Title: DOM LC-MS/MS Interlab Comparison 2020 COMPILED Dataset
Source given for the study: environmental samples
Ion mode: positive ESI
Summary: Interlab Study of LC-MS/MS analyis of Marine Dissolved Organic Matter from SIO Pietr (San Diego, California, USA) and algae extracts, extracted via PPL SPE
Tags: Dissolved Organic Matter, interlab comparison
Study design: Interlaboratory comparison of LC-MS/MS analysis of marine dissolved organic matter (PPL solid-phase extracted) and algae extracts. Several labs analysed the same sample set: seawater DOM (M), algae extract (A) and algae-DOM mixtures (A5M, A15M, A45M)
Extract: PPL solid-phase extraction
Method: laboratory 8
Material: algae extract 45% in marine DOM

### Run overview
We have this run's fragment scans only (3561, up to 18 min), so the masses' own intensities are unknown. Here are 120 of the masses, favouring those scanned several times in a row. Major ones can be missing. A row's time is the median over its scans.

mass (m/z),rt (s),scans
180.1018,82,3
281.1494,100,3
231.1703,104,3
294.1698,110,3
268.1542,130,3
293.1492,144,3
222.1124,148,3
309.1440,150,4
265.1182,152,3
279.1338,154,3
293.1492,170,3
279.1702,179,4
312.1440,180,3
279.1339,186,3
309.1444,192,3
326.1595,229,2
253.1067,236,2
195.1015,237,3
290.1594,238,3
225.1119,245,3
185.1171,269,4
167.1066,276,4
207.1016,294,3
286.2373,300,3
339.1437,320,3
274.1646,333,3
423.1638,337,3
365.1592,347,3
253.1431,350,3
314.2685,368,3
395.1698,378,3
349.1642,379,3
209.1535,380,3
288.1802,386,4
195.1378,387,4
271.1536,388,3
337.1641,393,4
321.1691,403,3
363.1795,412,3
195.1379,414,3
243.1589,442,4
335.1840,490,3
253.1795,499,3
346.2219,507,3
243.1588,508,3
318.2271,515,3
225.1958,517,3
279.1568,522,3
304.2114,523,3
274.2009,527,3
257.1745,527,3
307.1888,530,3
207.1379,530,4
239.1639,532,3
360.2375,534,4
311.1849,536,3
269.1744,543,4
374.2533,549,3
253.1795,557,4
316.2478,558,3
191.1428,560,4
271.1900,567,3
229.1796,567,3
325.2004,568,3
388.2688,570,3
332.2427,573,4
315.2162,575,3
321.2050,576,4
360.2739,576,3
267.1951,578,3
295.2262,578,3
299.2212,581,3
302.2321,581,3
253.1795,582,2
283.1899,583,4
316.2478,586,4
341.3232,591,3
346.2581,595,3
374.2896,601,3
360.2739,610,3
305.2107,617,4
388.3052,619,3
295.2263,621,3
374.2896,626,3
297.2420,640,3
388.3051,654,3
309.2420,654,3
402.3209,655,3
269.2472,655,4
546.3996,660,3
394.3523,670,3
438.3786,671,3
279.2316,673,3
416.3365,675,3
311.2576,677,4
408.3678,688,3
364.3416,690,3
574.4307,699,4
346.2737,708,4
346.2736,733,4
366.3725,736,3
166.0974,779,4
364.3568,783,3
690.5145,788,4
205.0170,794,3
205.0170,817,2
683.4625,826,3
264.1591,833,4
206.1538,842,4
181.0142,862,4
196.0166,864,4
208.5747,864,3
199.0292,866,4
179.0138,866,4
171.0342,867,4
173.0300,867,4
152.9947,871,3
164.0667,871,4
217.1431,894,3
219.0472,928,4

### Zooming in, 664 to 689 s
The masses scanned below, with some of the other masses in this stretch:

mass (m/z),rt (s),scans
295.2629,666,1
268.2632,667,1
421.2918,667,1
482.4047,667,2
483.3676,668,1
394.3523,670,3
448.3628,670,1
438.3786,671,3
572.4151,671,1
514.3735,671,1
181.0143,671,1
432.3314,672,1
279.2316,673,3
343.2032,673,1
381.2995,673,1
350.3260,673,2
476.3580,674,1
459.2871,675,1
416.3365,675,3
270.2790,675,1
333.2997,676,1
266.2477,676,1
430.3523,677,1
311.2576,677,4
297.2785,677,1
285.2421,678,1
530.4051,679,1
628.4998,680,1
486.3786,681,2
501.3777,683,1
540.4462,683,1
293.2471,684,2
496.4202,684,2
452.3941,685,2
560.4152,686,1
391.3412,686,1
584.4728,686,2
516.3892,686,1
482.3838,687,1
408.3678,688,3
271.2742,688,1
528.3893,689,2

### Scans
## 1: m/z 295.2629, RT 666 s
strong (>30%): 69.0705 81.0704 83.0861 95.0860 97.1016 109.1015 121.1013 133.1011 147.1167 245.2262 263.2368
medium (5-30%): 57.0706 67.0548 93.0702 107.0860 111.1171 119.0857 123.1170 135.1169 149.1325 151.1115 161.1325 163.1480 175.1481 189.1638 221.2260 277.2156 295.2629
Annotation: A weak lead: FA 18:1;O methyl ester, C19H36O3, [M+H-H2O]+. (p = 0.66).
Peaks: m/z 57.0706 C4H9+ | m/z 67.0548 C5H7+ | m/z 69.0705 C5H9+ | m/z 81.0704 C6H9+ | m/z 83.0861 C6H11+ | m/z 93.0702 C7H9+ | m/z 95.0860 C7H11+ | m/z 97.1016 C7H13+ loss of C12H22O2 | m/z 107.0860 C8H11+ loss of C11H24O2 | m/z 109.1015 C8H13+ loss of C11H22O2 | m/z 111.1171 C8H15+ loss of C11H20O2 | m/z 119.0857 C9H11+ | m/z 121.1013 C9H13+ loss of C10H22O2 | m/z 123.1170 C9H15+ loss of C10H20O2 | m/z 133.1011 C10H13+ | m/z 135.1169 C10H15+ loss of C9H20O2 | m/z 147.1167 C11H15+ | m/z 149.1325 C11H17+ loss of C8H18O2 | m/z 151.1115 C10H15O+ loss of C9H20O | m/z 161.1325 C12H17+ | m/z 163.1480 C12H19+ loss of C7H16O2 | m/z 221.2260 C16H29+ loss of C3H6O2 | m/z 245.2262 C18H29+ | m/z 263.2368 C18H31O+ loss of CH4O | m/z 295.2629 C19H35O2+ (precursor)

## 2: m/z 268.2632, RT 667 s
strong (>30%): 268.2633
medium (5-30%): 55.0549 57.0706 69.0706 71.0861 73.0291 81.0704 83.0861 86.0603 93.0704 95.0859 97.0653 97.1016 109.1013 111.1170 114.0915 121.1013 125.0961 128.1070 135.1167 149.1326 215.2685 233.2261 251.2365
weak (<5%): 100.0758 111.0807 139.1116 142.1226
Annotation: Composition C17H34NO+; not identified further. (p = 1.00). Likely class: Fatty Acyls.
Peaks: m/z 55.0549 C4H7+ | m/z 57.0706 C4H9+ | m/z 69.0706 C5H9+ loss of C12H25NO | m/z 71.0861 C5H11+ loss of C12H23NO | m/z 81.0704 C6H9+ loss of C11H25NO | m/z 83.0861 C6H11+ loss of C11H23NO | m/z 86.0603 C4H8NO+ loss of C13H26 | m/z 93.0704 C7H9+ | m/z 95.0859 C7H11+ loss of C10H23NO | m/z 97.0653 C6H9O+ loss of C11H25N | m/z 97.1016 C7H13+ loss of C10H21NO | m/z 100.0758 C5H10NO+ loss of C12H24 | m/z 109.1013 C8H13+ loss of C9H21NO | m/z 111.0807 C7H11O+ loss of C10H23N | m/z 111.1170 C8H15+ loss of C9H19NO | m/z 114.0915 C6H12NO+ loss of C11H22 | m/z 121.1013 C9H13+ | m/z 125.0961 C8H13O+ loss of C9H21N | m/z 128.1070 C7H14NO+ loss of C10H20 | m/z 135.1167 C10H15+ | m/z 139.1116 C9H15O+ loss of C8H19N | m/z 142.1226 C8H16NO+ loss of C9H18 | m/z 233.2261 C17H29+ loss of H2O + NH3 | m/z 251.2365 C17H31O+ loss of NH3 | m/z 268.2633 C17H34NO+ (precursor)

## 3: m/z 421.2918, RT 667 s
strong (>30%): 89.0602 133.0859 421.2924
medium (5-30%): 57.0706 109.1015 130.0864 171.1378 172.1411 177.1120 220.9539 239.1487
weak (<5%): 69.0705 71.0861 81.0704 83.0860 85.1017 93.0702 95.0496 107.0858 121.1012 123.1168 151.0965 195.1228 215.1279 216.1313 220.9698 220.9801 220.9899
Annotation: Ion formula probably C23H42NaO5+. Another ion of the same compound would help confirm this. (p = 0.84).
Peaks: m/z 57.0706 C4H9+ | m/z 69.0705 C5H9+ | m/z 71.0861 C5H11+ | m/z 81.0704 C6H9+ | m/z 83.0860 C6H11+ | m/z 85.1017 C6H13+ | m/z 93.0702 C7H9+ | m/z 95.0496 C6H7O+ | m/z 107.0858 C8H11+ | m/z 109.1015 C8H13+ | m/z 121.1012 C9H13+ | m/z 123.1168 C9H15+ | m/z 151.0965 C6H15O4+ | m/z 171.1378 C10H19O2+ | m/z 195.1228 C8H19O5+ | m/z 215.1279 C11H19O4+ | m/z 421.2924 C23H42NaO5+ (precursor)

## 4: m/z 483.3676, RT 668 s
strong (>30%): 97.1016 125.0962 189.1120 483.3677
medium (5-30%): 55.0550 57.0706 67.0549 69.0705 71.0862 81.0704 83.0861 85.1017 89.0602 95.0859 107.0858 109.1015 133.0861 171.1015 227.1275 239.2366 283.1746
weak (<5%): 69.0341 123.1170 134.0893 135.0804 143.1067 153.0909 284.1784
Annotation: Ion formula probably C28H51O6+. Another ion of the same compound would help confirm this. (p = 0.84).
Peaks: m/z 55.0550 C4H7+ | m/z 57.0706 C4H9+ | m/z 67.0549 C5H7+ | m/z 69.0341 C4H5O+ | m/z 69.0705 C5H9+ | m/z 71.0862 C5H11+ | m/z 81.0704 C6H9+ | m/z 83.0861 C6H11+ | m/z 85.1017 C6H13+ | m/z 95.0859 C7H11+ | m/z 97.1016 C7H13+ | m/z 107.0858 C8H11+ | m/z 109.1015 C8H13+ | m/z 123.1170 C9H15+ | m/z 125.0962 C8H13O+ | m/z 135.0804 C9H11O+ | m/z 143.1067 C8H15O2+ | m/z 153.0909 C9H13O2+ | m/z 171.1015 C9H15O3+ | m/z 189.1120 C9H17O4+ | m/z 227.1275 C12H19O4+ | m/z 239.2366 C16H31O+ | m/z 483.3677 C28H51O6+ (precursor)

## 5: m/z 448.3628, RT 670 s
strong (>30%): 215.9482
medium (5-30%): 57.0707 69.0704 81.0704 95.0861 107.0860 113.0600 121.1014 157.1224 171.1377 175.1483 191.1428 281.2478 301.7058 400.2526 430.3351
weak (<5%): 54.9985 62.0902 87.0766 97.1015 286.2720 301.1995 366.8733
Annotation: Ion formula probably C24H50NO6+. Another ion of the same compound would help confirm this. Some main peaks are unassigned, so the spectrum may be mixed.

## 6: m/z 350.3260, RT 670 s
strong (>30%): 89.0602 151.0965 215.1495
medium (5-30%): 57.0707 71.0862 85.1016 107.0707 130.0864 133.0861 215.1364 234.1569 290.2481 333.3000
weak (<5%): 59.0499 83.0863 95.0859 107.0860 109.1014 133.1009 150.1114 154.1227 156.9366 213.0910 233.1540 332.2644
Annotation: [M+NH4]+ of C19H40O4; a weak lead is 2-[2-(2-tridecoxyethoxy)ethoxy]ethanol, CCCCCCCCCCCCCOCCOCCOCCO or something close to it. (p = 0.69).
Peaks: m/z 57.0707 C4H9+ | m/z 71.0862 C5H11+ | m/z 85.1016 C6H13+ | m/z 107.0707 C4H11O3+ | m/z 151.0965 C6H15O4+ loss of C13H29N | m/z 154.1227 C9H16NO+ | m/z 333.3000 C19H41O4+ loss of NH3

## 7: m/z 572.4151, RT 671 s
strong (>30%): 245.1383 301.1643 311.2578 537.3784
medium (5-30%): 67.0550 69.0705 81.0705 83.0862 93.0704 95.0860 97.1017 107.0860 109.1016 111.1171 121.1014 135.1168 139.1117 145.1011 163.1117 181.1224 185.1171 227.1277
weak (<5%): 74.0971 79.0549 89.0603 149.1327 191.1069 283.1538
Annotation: Ion formula probably C31H58NO8+.
Peaks: m/z 67.0550 C5H7+ | m/z 69.0705 C5H9+ | m/z 79.0549 C6H7+ | m/z 81.0705 C6H9+ | m/z 83.0862 C6H11+ | m/z 93.0704 C7H9+ | m/z 95.0860 C7H11+ | m/z 97.1017 C7H13+ | m/z 107.0860 C8H11+ | m/z 109.1016 C8H13+ | m/z 111.1171 C8H15+ | m/z 121.1014 C9H13+ | m/z 135.1168 C10H15+ | m/z 139.1117 C9H15O+ | m/z 145.1011 C11H13+ | m/z 163.1117 C11H15O+ | m/z 181.1224 C11H17O2+ | m/z 185.1171 C10H17O3+ | m/z 191.1069 C12H15O2+ | m/z 227.1277 C12H19O4+ | m/z 245.1383 C12H21O5+ | m/z 301.1643 C15H25O6+ | m/z 311.2578 C19H35O3+ | m/z 537.3784 C31H53O7+ loss of H2O + NH3

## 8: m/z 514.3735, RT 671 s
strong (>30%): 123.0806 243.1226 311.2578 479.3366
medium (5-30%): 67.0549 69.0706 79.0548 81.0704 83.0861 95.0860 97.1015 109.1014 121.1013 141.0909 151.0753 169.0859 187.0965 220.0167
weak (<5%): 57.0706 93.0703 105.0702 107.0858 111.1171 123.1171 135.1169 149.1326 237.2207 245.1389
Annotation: Ion formula probably C28H52NO7+.
Peaks: m/z 67.0549 C5H7+ | m/z 69.0706 C5H9+ | m/z 79.0548 C6H7+ | m/z 81.0704 C6H9+ | m/z 83.0861 C6H11+ | m/z 95.0860 C7H11+ | m/z 97.1015 C7H13+ | m/z 105.0702 C8H9+ | m/z 109.1014 C8H13+ | m/z 121.1013 C9H13+ | m/z 123.0806 C8H11O+ | m/z 135.1169 C10H15+ | m/z 141.0909 C8H13O2+ | m/z 151.0753 C9H11O2+ | m/z 169.0859 C9H13O3+ | m/z 187.0965 C9H15O4+ | m/z 237.2207 C16H29O+ | m/z 243.1226 C12H19O5+ | m/z 311.2578 C19H35O3+ | m/z 479.3366 C28H47O6+ loss of H2O + NH3

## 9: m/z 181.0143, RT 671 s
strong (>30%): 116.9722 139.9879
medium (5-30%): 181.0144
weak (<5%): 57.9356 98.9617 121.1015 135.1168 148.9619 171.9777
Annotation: Likely inorganic or metal-containing ion. (p = 0.80)

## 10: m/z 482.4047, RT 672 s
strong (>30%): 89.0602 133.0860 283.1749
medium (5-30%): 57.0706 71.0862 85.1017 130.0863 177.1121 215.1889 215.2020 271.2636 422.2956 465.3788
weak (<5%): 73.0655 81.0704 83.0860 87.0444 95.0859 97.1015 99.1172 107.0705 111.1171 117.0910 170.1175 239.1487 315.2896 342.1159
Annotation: Ion C25H56NO7+, likely [M+NH4]+ of C25H52O7; structure open. (p = 0.85). Likely class: Organooxygen compounds.
Peaks: m/z 57.0706 C4H9+ | m/z 71.0862 C5H11+ | m/z 85.1017 C6H13+ | m/z 283.1749 C12H27O7+ loss of C13H29N | m/z 465.3788 C25H53O7+ loss of NH3
Possible structures for C25H52O7 [M+NH4]+ (probability): CCCCCCCCCCCCCOCCOCCOCCOCCOCCOCCO, p=0.28 | CCCCCCCCCCCC(C)OCCOCCOCCOCCOCCOCCO (in silico), p=0.06 | not listed, p=0.66

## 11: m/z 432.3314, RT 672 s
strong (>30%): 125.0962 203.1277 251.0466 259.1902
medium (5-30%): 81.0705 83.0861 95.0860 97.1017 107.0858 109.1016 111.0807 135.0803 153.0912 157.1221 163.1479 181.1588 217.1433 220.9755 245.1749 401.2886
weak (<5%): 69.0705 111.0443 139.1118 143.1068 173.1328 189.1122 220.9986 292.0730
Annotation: Ion formula probably C23H46NO6+. (p = 0.65).
Peaks: m/z 69.0705 C5H9+ | m/z 81.0705 C6H9+ | m/z 83.0861 C6H11+ | m/z 95.0860 C7H11+ | m/z 97.1017 C7H13+ | m/z 107.0858 C8H11+ | m/z 109.1016 C8H13+ | m/z 111.0443 C6H7O2+ | m/z 111.0807 C7H11O+ | m/z 125.0962 C8H13O+ | m/z 135.0803 C9H11O+ | m/z 139.1118 C9H15O+ | m/z 143.1068 C8H15O2+ | m/z 153.0912 C9H13O2+ | m/z 157.1221 C9H17O2+ | m/z 163.1479 C12H19+ | m/z 173.1328 C13H17+ | m/z 181.1588 C12H21O+ | m/z 189.1122 C9H17O4+ | m/z 203.1277 C10H19O4+ | m/z 217.1433 C11H21O4+ | m/z 245.1749 C13H25O4+ loss of C10H21NO2 | m/z 259.1902 C14H27O4+ loss of C9H19NO2

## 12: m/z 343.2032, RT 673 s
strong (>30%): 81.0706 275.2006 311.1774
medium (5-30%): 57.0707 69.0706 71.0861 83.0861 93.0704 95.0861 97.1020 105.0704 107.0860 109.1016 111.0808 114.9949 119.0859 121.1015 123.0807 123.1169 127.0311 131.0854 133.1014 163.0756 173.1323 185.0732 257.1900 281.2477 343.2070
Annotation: Neutral losses: CH4O to 311.1774. By mass alone: 173.1323 C13H17+, 133.1014 C10H13+, 131.0854 C10H11+, 123.1169 C9H15+, 123.0807 C8H11O+, 121.1015 C9H13+, 119.0859 C9H11+, 111.0808 C7H11O+, 109.1016 C8H13+, 107.0860 C8H11+, 105.0704 C8H9+, 95.0861 C7H11+, 93.0704 C7H9+, 83.0861 C6H11+.

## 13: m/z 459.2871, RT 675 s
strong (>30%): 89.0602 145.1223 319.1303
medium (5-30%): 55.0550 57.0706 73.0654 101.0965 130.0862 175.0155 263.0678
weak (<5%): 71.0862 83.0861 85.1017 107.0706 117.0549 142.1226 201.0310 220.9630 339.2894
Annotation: Formula candidates: C24H44O6P+, score 0.57. Top candidate: [M+H]+ of C24H43O6P. Under C24H44O6P+: assigned ions: 319.1303 C14H24O6P+, 263.0678 C10H16O6P+, 201.0310 C8H10O4P+, 175.0155 C6H8O4P+, 145.1223 C8H17O2+, 117.0549 C5H9O3+, 101.0965 C6H13O+, 85.1017 C6H13+, 83.0861 C6H11+, 73.0654 C4H9O+, 71.0862 C5H11+, 57.0706 C4H9+, 55.0550 C4H7+.

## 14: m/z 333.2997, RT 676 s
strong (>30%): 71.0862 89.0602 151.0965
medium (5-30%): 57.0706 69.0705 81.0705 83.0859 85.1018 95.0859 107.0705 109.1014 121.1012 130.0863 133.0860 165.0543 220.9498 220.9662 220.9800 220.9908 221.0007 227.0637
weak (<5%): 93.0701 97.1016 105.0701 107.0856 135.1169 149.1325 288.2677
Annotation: Appears at about the same time as scan 6, and together they fit one molecule, C19H40O4, as [M+NH4]+ there and [M+H]+ here. [M+H]+ of C19H40O4; a weak lead is 2-[2-(2-tridecoxyethoxy)ethoxy]ethanol, CCCCCCCCCCCCCOCCOCCOCCO or something close to it. (p = 0.60).
Peaks: m/z 57.0706 C4H9+ | m/z 69.0705 C5H9+ | m/z 71.0862 C5H11+ | m/z 81.0705 C6H9+ | m/z 83.0859 C6H11+ | m/z 85.1018 C6H13+ | m/z 93.0701 C7H9+ | m/z 95.0859 C7H11+ | m/z 105.0701 C8H9+ | m/z 107.0705 C4H11O3+ | m/z 109.1014 C8H13+ | m/z 121.1012 C9H13+ | m/z 135.1169 C10H15+ | m/z 149.1325 C11H17+ | m/z 151.0965 C6H15O4+ loss of C13H26

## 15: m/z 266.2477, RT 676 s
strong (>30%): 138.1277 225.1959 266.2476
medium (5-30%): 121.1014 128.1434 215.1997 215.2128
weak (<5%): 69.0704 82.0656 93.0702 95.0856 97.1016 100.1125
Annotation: Composition C17H32NO+; not identified further. This scan alone may not settle the call. (p = 0.95).
Peaks: m/z 69.0704 C5H9+ loss of C12H23NO | m/z 100.1125 C6H14N+ loss of C11H18O | m/z 121.1014 C9H13+ loss of C8H19NO | m/z 128.1434 C8H18N+ loss of C9H14O | m/z 138.1277 C9H16N+ loss of C8H16O | m/z 266.2476 C17H32NO+ (precursor)

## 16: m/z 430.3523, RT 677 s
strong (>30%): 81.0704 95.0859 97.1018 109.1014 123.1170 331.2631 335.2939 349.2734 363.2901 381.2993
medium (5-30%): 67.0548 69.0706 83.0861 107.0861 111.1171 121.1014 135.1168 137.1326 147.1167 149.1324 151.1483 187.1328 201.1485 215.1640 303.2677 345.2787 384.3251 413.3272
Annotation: Ion C24H48NO5+, likely [M+NH4]+ of C24H44O5; structure open. (p = 0.95).
Peaks: m/z 67.0548 C5H7+ | m/z 69.0706 C5H9+ | m/z 81.0704 C6H9+ | m/z 83.0861 C6H11+ | m/z 95.0859 C7H11+ | m/z 97.1018 C7H13+ | m/z 107.0861 C8H11+ | m/z 109.1014 C8H13+ | m/z 111.1171 C8H15+ | m/z 121.1014 C9H13+ | m/z 123.1170 C9H15+ | m/z 135.1168 C10H15+ | m/z 137.1326 C10H17+ | m/z 147.1167 C11H15+ | m/z 149.1324 C11H17+ | m/z 151.1483 C11H19+ | m/z 187.1328 C10H19O3+ | m/z 201.1485 C11H21O3+ | m/z 215.1640 C12H23O3+ | m/z 303.2677 C21H35O+ | m/z 331.2631 C22H35O2+ | m/z 335.2939 C22H39O2+ | m/z 345.2787 C23H37O2+ | m/z 349.2734 C22H37O3+ | m/z 363.2901 C23H39O3+ | m/z 413.3272 C24H45O5+ loss of NH3

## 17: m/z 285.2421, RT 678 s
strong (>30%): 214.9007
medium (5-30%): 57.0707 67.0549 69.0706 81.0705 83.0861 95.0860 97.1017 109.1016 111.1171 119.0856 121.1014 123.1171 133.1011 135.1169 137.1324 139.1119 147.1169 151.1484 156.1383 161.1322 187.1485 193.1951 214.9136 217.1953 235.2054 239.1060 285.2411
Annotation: Composition C17H33O3+; not identified further. (p = 1.00).
Peaks: m/z 57.0707 C4H9+ | m/z 67.0549 C5H7+ | m/z 69.0706 C5H9+ | m/z 81.0705 C6H9+ | m/z 83.0861 C6H11+ | m/z 95.0860 C7H11+ loss of C10H22O3 | m/z 97.1017 C7H13+ loss of C10H20O3 | m/z 109.1016 C8H13+ loss of C9H20O3 | m/z 111.1171 C8H15+ loss of C9H18O3 | m/z 119.0856 C9H11+ | m/z 121.1014 C9H13+ | m/z 123.1171 C9H15+ loss of C8H18O3 | m/z 133.1011 C10H13+ | m/z 135.1169 C10H15+ | m/z 137.1324 C10H17+ loss of C7H16O3 | m/z 139.1119 C9H15O+ loss of C8H18O2 | m/z 147.1169 C11H15+ | m/z 151.1484 C11H19+ loss of C6H14O3 | m/z 187.1485 C14H19+ | m/z 193.1951 C14H25+ loss of C3H8O3 | m/z 217.1953 C16H25+ | m/z 235.2054 C16H27O+ | m/z 285.2411 C17H33O3+ (precursor)

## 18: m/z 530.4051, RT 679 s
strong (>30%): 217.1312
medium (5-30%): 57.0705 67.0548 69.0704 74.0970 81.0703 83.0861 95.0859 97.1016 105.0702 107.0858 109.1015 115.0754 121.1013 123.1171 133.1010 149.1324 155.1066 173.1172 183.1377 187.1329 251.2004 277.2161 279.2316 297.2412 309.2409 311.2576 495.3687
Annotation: Composition C29H56NO7+; not identified further. This scan alone may not settle the call. (p = 0.94).
Peaks: m/z 57.0705 C4H9+ | m/z 67.0548 C5H7+ | m/z 69.0704 C5H9+ | m/z 81.0703 C6H9+ | m/z 83.0861 C6H11+ | m/z 95.0859 C7H11+ | m/z 97.1016 C7H13+ | m/z 105.0702 C8H9+ | m/z 107.0858 C8H11+ | m/z 109.1015 C8H13+ | m/z 115.0754 C6H11O2+ | m/z 121.1013 C9H13+ | m/z 123.1171 C9H15+ | m/z 133.1010 C10H13+ | m/z 149.1324 C11H17+ | m/z 155.1066 C9H15O2+ | m/z 173.1172 C9H17O3+ | m/z 183.1377 C11H19O2+ | m/z 187.1329 C10H19O3+ | m/z 251.2004 C16H27O2+ | m/z 277.2161 C18H29O2+ | m/z 279.2316 C18H31O2+ | m/z 311.2576 C19H35O3+ | m/z 495.3687 C29H51O6+ loss of H2O + NH3

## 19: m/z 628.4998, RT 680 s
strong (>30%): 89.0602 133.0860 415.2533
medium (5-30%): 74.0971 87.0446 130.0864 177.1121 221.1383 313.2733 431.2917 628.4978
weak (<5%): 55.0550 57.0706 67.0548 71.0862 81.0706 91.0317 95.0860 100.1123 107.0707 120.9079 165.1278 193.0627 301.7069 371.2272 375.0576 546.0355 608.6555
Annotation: Ion C32H70NO10+, likely [M+NH4]+ of C32H66O10; structure open. (p = 0.89).
Peaks: m/z 71.0862 C5H11+ | m/z 87.0446 C4H7O2+ | m/z 89.0602 C4H9O2+ | m/z 133.0860 C6H13O3+ | m/z 177.1121 C8H17O4+ | m/z 221.1383 C10H21O5+ | m/z 313.2733 C19H37O3+ | m/z 371.2272 C16H35O9+ | m/z 415.2533 C18H39O10+ | m/z 628.4978 C32H70NO10+ (precursor)
Possible structures for C32H66O10 [M+NH4]+ (probability): CCCCCCCCCCCCCCOCCOCCOCCOCCOCCOCCOCCOCCOCCO, p=0.50 | not listed, p=0.50

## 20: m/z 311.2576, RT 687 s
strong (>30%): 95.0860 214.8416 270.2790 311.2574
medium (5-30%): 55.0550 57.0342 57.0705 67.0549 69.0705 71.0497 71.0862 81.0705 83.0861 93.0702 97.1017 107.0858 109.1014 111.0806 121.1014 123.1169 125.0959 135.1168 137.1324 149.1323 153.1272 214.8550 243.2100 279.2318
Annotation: Composition C19H35O3+; not identified further. (p = 1.00).
Peaks: m/z 55.0550 C4H7+ | m/z 57.0342 C3H5O+ | m/z 57.0705 C4H9+ | m/z 67.0549 C5H7+ | m/z 69.0705 C5H9+ | m/z 71.0497 C4H7O+ | m/z 71.0862 C5H11+ | m/z 81.0705 C6H9+ | m/z 83.0861 C6H11+ | m/z 93.0702 C7H9+ | m/z 95.0860 C7H11+ | m/z 97.1017 C7H13+ | m/z 107.0858 C8H11+ | m/z 109.1014 C8H13+ | m/z 111.0806 C7H11O+ | m/z 121.1014 C9H13+ loss of C10H22O3 | m/z 123.1169 C9H15+ loss of C10H20O3 | m/z 125.0959 C8H13O+ loss of C11H22O2 | m/z 135.1168 C10H15+ loss of C9H20O3 | m/z 137.1324 C10H17+ loss of C9H18O3 | m/z 149.1323 C11H17+ loss of C8H18O3 | m/z 153.1272 C10H17O+ loss of C9H18O2 | m/z 279.2318 C18H31O2+ loss of CH4O | m/z 311.2574 C19H35O3+ (precursor)

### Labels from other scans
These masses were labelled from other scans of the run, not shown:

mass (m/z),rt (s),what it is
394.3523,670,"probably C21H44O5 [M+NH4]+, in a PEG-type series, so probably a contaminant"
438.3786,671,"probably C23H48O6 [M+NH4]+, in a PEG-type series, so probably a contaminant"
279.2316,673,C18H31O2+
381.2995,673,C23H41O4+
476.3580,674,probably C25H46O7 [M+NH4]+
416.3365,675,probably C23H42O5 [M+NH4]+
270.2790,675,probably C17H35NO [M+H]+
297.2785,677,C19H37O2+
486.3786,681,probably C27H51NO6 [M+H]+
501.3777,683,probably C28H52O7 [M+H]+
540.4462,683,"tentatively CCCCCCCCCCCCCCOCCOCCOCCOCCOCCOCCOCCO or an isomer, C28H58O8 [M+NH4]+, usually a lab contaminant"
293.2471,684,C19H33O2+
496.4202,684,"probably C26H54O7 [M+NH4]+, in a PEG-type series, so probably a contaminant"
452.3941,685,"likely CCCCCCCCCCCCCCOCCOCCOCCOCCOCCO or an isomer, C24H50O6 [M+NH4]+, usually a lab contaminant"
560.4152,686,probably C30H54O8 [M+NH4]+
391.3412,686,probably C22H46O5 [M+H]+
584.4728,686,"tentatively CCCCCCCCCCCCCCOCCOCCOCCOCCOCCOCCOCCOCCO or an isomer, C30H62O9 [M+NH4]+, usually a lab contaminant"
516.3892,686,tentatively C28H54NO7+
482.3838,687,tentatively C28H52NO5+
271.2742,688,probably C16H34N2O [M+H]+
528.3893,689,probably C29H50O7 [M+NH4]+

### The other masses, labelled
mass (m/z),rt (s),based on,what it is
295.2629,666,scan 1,"tentatively FA 18:1;O methyl ester, C19H36O3 [M+H-H2O]+"
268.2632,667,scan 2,C17H34NO+
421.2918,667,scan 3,tentatively C23H42NaO5+
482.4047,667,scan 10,"probably C25H52O7 [M+NH4]+, in a PEG-type series, so probably a contaminant"
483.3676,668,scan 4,tentatively C28H51O6+
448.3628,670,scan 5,tentatively C24H50NO6+ (the spectrum may be mixed)
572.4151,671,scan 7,tentatively C31H58NO8+
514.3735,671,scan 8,tentatively C28H52NO7+
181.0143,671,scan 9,probably an inorganic or metal-containing ion
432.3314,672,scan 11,tentatively C23H46NO6+
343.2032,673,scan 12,unlabelled
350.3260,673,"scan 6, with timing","probably [M+NH4]+ of the molecule that gives 333.2997 (tentatively 2-[2-(2-tridecoxyethoxy)ethoxy]ethanol or an isomer), usually a lab contaminant"
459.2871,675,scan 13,unlabelled
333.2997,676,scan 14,"tentatively 2-[2-(2-tridecoxyethoxy)ethoxy]ethanol or an isomer, C19H40O4 [M+H]+, usually a lab contaminant"
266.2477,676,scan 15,probably C17H32NO+
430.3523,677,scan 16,probably C24H44O5 [M+NH4]+
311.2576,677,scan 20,C19H35O3+
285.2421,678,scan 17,C17H33O3+
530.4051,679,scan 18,probably C29H56NO7+
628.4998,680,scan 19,"probably C32H66O10 [M+NH4]+, in a PEG-type series, so probably a contaminant"
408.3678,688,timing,probably [M+NH4]+ of the molecule that gives 391.3412 (C22H46O5)

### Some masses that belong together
- At 676 s, 2 masses probably come from one molecule, tentatively 2-[2-(2-tridecoxyethoxy)ethoxy]ethanol or an isomer (C19H40O4), usually a lab contaminant: 333.2997 [M+H]+ and 350.3260 [M+NH4]+.
- At 686 s, 2 masses probably come from one molecule, C22H46O5: 391.3412 [M+H]+ and 408.3678 [M+NH4]+.